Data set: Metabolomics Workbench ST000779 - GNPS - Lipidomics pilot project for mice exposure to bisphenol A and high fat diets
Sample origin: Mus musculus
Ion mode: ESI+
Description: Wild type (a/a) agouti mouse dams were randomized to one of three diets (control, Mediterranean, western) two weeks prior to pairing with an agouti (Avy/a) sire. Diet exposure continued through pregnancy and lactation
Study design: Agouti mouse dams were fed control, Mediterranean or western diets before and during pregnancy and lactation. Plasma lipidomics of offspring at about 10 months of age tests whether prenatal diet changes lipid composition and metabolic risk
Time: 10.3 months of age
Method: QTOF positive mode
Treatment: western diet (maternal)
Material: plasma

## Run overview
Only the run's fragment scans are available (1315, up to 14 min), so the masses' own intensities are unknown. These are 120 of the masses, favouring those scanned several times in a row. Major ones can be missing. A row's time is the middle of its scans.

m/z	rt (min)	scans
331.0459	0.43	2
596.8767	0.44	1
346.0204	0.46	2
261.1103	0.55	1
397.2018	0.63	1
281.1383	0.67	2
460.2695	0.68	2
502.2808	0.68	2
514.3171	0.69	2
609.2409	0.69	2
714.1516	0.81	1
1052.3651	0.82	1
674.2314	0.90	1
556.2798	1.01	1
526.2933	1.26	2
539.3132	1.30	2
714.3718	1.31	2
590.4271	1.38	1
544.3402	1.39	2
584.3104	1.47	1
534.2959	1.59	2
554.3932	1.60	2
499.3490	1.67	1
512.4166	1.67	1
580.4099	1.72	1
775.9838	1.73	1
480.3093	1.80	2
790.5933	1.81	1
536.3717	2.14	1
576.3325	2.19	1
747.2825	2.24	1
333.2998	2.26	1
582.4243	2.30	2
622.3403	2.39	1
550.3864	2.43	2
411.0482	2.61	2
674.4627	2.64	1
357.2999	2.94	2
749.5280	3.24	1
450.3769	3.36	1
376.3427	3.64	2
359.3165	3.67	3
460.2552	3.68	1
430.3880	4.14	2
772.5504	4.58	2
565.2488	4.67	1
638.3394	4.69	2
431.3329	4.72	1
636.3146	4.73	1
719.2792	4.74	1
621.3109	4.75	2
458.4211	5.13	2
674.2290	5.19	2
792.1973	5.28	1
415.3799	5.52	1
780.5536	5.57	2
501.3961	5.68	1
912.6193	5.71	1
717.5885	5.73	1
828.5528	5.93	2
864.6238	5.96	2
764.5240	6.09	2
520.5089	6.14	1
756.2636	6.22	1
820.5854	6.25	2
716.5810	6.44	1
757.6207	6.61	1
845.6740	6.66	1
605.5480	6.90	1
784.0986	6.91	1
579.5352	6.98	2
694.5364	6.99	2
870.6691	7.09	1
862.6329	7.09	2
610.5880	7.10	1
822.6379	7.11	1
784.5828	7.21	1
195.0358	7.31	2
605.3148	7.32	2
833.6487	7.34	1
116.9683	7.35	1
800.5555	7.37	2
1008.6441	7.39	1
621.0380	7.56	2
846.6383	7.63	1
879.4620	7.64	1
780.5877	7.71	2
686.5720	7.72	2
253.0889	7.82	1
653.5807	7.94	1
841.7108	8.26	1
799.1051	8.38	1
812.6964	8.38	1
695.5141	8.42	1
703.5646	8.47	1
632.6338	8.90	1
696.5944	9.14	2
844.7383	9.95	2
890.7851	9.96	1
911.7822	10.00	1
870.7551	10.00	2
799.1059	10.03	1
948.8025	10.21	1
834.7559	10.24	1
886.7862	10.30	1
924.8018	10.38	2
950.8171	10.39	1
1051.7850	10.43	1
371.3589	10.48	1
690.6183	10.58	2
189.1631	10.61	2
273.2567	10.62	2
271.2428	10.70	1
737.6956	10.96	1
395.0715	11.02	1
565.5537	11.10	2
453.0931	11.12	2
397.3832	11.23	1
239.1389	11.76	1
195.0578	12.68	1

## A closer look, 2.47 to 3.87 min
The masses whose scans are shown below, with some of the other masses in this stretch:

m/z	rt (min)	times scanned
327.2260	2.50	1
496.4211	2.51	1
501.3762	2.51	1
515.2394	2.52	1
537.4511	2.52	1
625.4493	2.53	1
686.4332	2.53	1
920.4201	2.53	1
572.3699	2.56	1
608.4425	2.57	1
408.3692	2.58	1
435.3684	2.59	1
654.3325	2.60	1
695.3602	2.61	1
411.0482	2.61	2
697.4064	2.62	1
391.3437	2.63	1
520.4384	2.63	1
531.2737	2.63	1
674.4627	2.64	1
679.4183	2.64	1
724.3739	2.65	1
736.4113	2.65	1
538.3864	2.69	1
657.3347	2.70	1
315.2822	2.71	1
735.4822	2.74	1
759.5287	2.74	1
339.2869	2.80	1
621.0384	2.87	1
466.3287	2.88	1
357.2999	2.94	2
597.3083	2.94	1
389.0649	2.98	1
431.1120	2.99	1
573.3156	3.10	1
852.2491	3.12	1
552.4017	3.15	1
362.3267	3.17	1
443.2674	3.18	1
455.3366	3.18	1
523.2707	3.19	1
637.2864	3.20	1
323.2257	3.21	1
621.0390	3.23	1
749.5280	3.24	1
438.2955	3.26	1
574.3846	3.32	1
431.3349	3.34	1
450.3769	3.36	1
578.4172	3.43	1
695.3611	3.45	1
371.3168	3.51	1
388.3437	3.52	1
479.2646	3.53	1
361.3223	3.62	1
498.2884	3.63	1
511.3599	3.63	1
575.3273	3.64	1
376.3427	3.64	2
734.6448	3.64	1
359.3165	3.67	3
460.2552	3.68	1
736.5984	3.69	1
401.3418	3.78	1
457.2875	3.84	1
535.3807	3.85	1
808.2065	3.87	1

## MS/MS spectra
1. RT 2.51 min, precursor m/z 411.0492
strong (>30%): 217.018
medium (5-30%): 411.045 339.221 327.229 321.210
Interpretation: Formula candidates: C16H15N2O9S+ 0.31. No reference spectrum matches.

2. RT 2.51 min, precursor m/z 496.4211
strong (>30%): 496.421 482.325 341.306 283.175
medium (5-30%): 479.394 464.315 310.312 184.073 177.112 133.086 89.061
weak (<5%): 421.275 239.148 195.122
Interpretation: Ion formula probably C26H58NO7+. Another ion of the same compound would help confirm this.

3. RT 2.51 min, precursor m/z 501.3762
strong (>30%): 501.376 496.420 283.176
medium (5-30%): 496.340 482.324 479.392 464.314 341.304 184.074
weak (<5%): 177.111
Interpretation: Ion formula probably C26H54NaO7+.

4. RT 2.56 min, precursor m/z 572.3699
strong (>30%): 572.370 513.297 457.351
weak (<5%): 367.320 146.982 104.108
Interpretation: Composition C28H56NNaO7P+; not identified further.

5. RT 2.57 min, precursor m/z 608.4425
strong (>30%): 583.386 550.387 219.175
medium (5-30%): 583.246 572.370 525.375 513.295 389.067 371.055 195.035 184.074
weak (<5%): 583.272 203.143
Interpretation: Ion formula probably C37H58N3O4+.
Fragment ions:
  550.387 C35H52NO4+
  219.175 C15H23O+

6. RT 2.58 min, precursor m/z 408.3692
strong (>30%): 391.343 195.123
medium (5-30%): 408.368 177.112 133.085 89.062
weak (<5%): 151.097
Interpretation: Tentatively 2-[2-[2-(2-tetradecoxyethoxy)ethoxy]ethoxy]ethanol, CCCCCCCCCCCCCCOCCOCCOCCOCCO or a related isomer (C22H46O5, [M+NH4]+).
Fragment ions:
  408.368 precursor
  391.343 C22H47O5+
  195.123 C8H19O5+

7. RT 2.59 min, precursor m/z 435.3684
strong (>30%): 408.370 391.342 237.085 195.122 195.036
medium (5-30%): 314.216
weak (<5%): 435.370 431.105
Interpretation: Composition C24H51O6+; not identified further. Another ion of the same compound would help confirm this. Much of the strong signal is not assigned to this ion.

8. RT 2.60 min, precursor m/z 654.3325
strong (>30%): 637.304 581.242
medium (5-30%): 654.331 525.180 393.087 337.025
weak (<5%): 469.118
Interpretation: Tentatively CC(C)(C)c1ccc(OP2(=O)OCC3(CO2)COP(=O)(Oc2ccc(C(C)(C)C)cc2C(C)(C)C)OC3)c(C(C)(C)C)c1 (C33H50O8P2, [M+NH4]+).
Candidates for C33H50O8P2 [M+NH4]+, with the chance of each:
  CC(C)(C)c1ccc(OP2(=O)OCC3(CO2)COP(=O)(Oc2ccc(C(C)(C)C)cc2C(C)(C)C)OC3)c(C(C)(C)C)c1 0.63
  other 0.37
Fragment ions:
  654.331 precursor
  637.304 C33H51O8P2+
  581.242 C29H43O8P2+
  525.180 C25H35O8P2+
  469.118 C21H27O8P2+
  393.087 C15H23O8P2+
  337.025 C11H15O8P2+

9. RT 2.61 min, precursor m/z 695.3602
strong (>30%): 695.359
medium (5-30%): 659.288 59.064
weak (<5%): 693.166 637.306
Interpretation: Ion formula probably C35H57N2O8P2+. Another ion of the same compound would help confirm this.

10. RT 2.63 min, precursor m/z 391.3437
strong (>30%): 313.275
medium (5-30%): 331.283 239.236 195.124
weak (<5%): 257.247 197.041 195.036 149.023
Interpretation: Appears at about the same time as scan 6, and the two masses fit one molecule, C22H46O5, as [M+NH4]+ there and [M+H]+ here. Going by this scan only: Formula candidates: C22H47O5+ 0.24. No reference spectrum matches.

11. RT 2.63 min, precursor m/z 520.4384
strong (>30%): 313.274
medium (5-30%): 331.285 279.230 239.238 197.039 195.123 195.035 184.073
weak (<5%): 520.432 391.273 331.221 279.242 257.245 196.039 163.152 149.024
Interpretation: Formula candidates: C32H58NO4+ 0.32; C29H62NO4S+ 0.08. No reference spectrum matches.

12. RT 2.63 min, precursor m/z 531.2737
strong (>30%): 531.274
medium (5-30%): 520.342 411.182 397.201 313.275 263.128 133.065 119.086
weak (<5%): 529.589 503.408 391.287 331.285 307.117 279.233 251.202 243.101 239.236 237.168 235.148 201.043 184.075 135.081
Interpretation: By mass alone: 119.086 C9H11+. Formula candidates: C25H43N2O8S+ 0.10. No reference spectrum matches.

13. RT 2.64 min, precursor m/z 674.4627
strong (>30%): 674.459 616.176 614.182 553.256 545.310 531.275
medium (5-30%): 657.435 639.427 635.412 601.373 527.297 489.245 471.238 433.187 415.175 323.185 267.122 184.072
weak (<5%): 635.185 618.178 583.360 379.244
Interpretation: Losses from the precursor: NH3 to 657.435, H2O + NH3 to 639.427. No confident formula. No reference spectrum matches.

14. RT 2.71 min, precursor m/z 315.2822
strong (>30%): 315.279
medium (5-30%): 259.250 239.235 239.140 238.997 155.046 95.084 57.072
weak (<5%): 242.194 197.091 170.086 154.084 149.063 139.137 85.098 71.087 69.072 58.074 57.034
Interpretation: By mass alone: 57.034 C3H5O+. No confident formula. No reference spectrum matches.

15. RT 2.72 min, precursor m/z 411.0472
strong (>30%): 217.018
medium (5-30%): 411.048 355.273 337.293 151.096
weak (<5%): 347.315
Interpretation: Formula candidates: C10H21O13P2+ 0.09. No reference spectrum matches.

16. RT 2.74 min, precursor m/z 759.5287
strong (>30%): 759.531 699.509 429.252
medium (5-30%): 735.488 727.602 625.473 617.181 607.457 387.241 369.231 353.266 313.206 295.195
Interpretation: Losses from the precursor: C2H4O2 to 699.509. Formula candidates: C40H76N2O9P+ 0.14. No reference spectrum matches.

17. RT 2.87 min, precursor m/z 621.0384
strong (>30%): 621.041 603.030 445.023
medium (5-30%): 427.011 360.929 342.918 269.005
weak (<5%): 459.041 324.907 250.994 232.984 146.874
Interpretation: Losses from the precursor: H2O to 603.030. No confident formula. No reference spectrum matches.

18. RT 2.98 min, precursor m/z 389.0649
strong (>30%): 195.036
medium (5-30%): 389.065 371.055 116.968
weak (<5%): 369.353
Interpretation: The ion at 195.036 would be the monomer if this is a proton-bound dimer. Losses from the precursor: H2O to 371.055. No confident formula. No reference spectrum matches.

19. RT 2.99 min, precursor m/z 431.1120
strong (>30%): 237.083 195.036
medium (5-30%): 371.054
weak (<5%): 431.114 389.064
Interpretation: Formula candidates: C17H23N2O9S+ 0.56. If right, neutral C17H22N2O9S, [M+H]+. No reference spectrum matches.

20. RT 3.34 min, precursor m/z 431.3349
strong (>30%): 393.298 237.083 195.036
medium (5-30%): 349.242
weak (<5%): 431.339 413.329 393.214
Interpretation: Ion formula probably C24H47O6+. Much of the strong signal is not assigned to this ion.

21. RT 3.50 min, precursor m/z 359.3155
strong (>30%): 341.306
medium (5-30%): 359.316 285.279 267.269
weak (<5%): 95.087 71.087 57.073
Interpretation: Tentative: MG 18:0 (C21H42O4, [M+H]+). Branching and the place of the chain on the backbone are not determined.
Fragment ions:
  359.316 precursor
  341.306 C21H41O3+
  285.279 C18H37O2+
  267.269 C18H35O+
  95.087 C7H11+

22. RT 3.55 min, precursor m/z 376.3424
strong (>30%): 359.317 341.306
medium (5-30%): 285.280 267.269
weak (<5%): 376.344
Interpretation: Elutes with scan 21, and together they fit one molecule, C21H42O4, as [M+H]+ there and [M+NH4]+ here. That would make the ion C21H46NO4+.
Fragment ions:
  376.344 precursor
  359.317 C21H43O4+
  341.306 C21H41O3+
  285.280 C18H37O2+
  267.269 C18H35O+

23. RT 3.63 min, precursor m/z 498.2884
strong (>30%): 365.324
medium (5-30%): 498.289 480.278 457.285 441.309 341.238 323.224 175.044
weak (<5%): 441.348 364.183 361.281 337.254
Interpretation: Ion formula probably C26H44NO6S+. Much of the strong signal is not assigned to this ion.

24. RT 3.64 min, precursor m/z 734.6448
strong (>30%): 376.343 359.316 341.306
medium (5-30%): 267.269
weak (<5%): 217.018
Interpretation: Formula candidates: C41H88N3O5S+ 0.10. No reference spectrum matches.

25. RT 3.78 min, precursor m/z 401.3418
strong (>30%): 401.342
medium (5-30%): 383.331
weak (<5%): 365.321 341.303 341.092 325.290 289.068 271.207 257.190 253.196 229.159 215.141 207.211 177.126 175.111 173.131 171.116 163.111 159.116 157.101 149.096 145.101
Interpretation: Composition C27H45O2+; not identified further.
Fragment ions:
  401.342 precursor
  383.331 C27H43O+
  365.321 C27H41+
  325.290 C24H37+
  271.207 C19H27O+
  257.190 C18H25O+
  229.159 C16H21O+
  207.211 C15H27+
  175.111 C12H15O+
  163.111 C11H15O+
  159.116 C12H15+
  157.101 C12H13+
  149.096 C10H13O+
  145.101 C11H13+

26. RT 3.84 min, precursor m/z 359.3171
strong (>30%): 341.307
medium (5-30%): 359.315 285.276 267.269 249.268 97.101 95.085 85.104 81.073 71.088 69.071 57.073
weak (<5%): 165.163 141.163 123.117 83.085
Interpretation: Losses from the precursor: H2O to 341.307. Formula candidates: C21H43O4+ 0.82. If right, neutral C21H42O4, [M+H]+. Assuming C21H43O4+: peaks explained: 341.307 C21H41O3+, 267.269 C18H35O+, 97.101 C7H13+, 95.085 C7H11+, 83.085 C6H11+. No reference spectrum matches.

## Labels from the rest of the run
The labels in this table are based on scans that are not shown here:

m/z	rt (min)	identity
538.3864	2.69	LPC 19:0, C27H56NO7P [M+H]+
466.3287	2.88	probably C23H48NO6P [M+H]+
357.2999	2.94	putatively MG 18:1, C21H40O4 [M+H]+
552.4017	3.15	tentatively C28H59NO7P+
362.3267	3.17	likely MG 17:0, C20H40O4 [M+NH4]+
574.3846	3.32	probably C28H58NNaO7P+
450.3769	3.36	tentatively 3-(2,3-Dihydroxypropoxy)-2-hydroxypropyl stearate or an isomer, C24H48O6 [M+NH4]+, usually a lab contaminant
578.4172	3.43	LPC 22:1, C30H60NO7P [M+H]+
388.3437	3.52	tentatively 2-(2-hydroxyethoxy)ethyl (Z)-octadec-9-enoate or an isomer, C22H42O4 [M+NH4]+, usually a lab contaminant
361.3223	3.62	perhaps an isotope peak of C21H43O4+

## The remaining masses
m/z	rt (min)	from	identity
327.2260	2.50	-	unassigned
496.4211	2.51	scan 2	tentatively C26H58NO7+
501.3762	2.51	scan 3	tentatively C26H54NaO7+
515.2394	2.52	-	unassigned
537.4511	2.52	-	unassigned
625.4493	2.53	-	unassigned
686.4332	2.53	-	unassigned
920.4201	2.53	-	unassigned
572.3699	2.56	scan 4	probably C28H56NNaO7P+
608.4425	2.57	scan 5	tentatively C37H58N3O4+
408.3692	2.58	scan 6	tentatively 2-[2-[2-(2-tetradecoxyethoxy)ethoxy]ethoxy]ethanol or an isomer, C22H46O5 [M+NH4]+, usually a lab contaminant
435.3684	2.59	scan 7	probably C24H51O6+ (the spectrum may be mixed)
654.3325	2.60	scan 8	tentatively CC(C)(C)c1ccc(OP2(=O)OCC3(CO2)COP(=O)(Oc2ccc(C(C)(C)C)cc2C(C)(C)C)OC3)c(C(C)(C)C)c1, C33H50O8P2 [M+NH4]+, usually a lab contaminant
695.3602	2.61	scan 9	tentatively C35H57N2O8P2+
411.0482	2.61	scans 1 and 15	unassigned
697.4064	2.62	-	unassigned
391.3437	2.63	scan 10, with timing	probably [M+H]+ of the molecule that gives 408.3692 (C22H46O5), usually a lab contaminant
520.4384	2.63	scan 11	unassigned
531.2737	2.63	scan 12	unassigned
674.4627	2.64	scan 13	unassigned
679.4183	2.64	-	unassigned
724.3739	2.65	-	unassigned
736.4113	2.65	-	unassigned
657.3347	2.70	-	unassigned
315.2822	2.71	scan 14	unassigned
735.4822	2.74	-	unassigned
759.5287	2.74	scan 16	unassigned
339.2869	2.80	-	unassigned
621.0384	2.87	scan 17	unassigned
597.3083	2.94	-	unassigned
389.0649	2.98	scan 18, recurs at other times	unassigned (perhaps background, or a peak's tail)
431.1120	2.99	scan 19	unassigned
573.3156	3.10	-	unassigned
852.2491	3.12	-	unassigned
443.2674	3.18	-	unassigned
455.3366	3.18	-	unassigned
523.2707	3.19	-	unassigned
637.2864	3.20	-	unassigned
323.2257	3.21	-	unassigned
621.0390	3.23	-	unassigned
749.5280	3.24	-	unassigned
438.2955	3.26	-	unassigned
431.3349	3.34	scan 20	tentatively C24H47O6+ (the spectrum may be mixed)
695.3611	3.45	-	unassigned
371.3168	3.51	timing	probably [M+H]+ of the molecule that gives 388.3437 (C22H42O4), usually a lab contaminant
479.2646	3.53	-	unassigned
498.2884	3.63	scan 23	tentatively C26H44NO6S+ (the spectrum may be mixed)
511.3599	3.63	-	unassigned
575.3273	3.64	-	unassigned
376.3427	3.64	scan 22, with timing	probably [M+NH4]+ of the molecule that gives 359.3165 (tentatively MG 18:0 or an isomer)
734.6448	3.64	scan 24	unassigned
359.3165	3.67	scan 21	tentatively MG 18:0 or an isomer, C21H42O4 [M+H]+
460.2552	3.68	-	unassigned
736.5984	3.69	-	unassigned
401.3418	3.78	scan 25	C27H45O2+
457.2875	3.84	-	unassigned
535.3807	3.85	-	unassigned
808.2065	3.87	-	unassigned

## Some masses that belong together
- At 2.58 min, 2 masses probably come from one molecule, tentatively 2-[2-[2-(2-tetradecoxyethoxy)ethoxy]ethoxy]ethanol or an isomer (C22H46O5), usually a lab contaminant: 408.3692 [M+NH4]+ and 391.3437 [M+H]+.
- At 3.52 min, 2 masses probably come from one molecule, tentatively 2-(2-hydroxyethoxy)ethyl (Z)-octadec-9-enoate or an isomer (C22H42O4), usually a lab contaminant: 388.3437 [M+NH4]+ and 371.3168 [M+H]+.
- At 3.67 min, 2 masses probably come from one molecule, tentatively MG 18:0 or an isomer (C21H42O4): 359.3165 [M+H]+ and 376.3427 [M+NH4]+.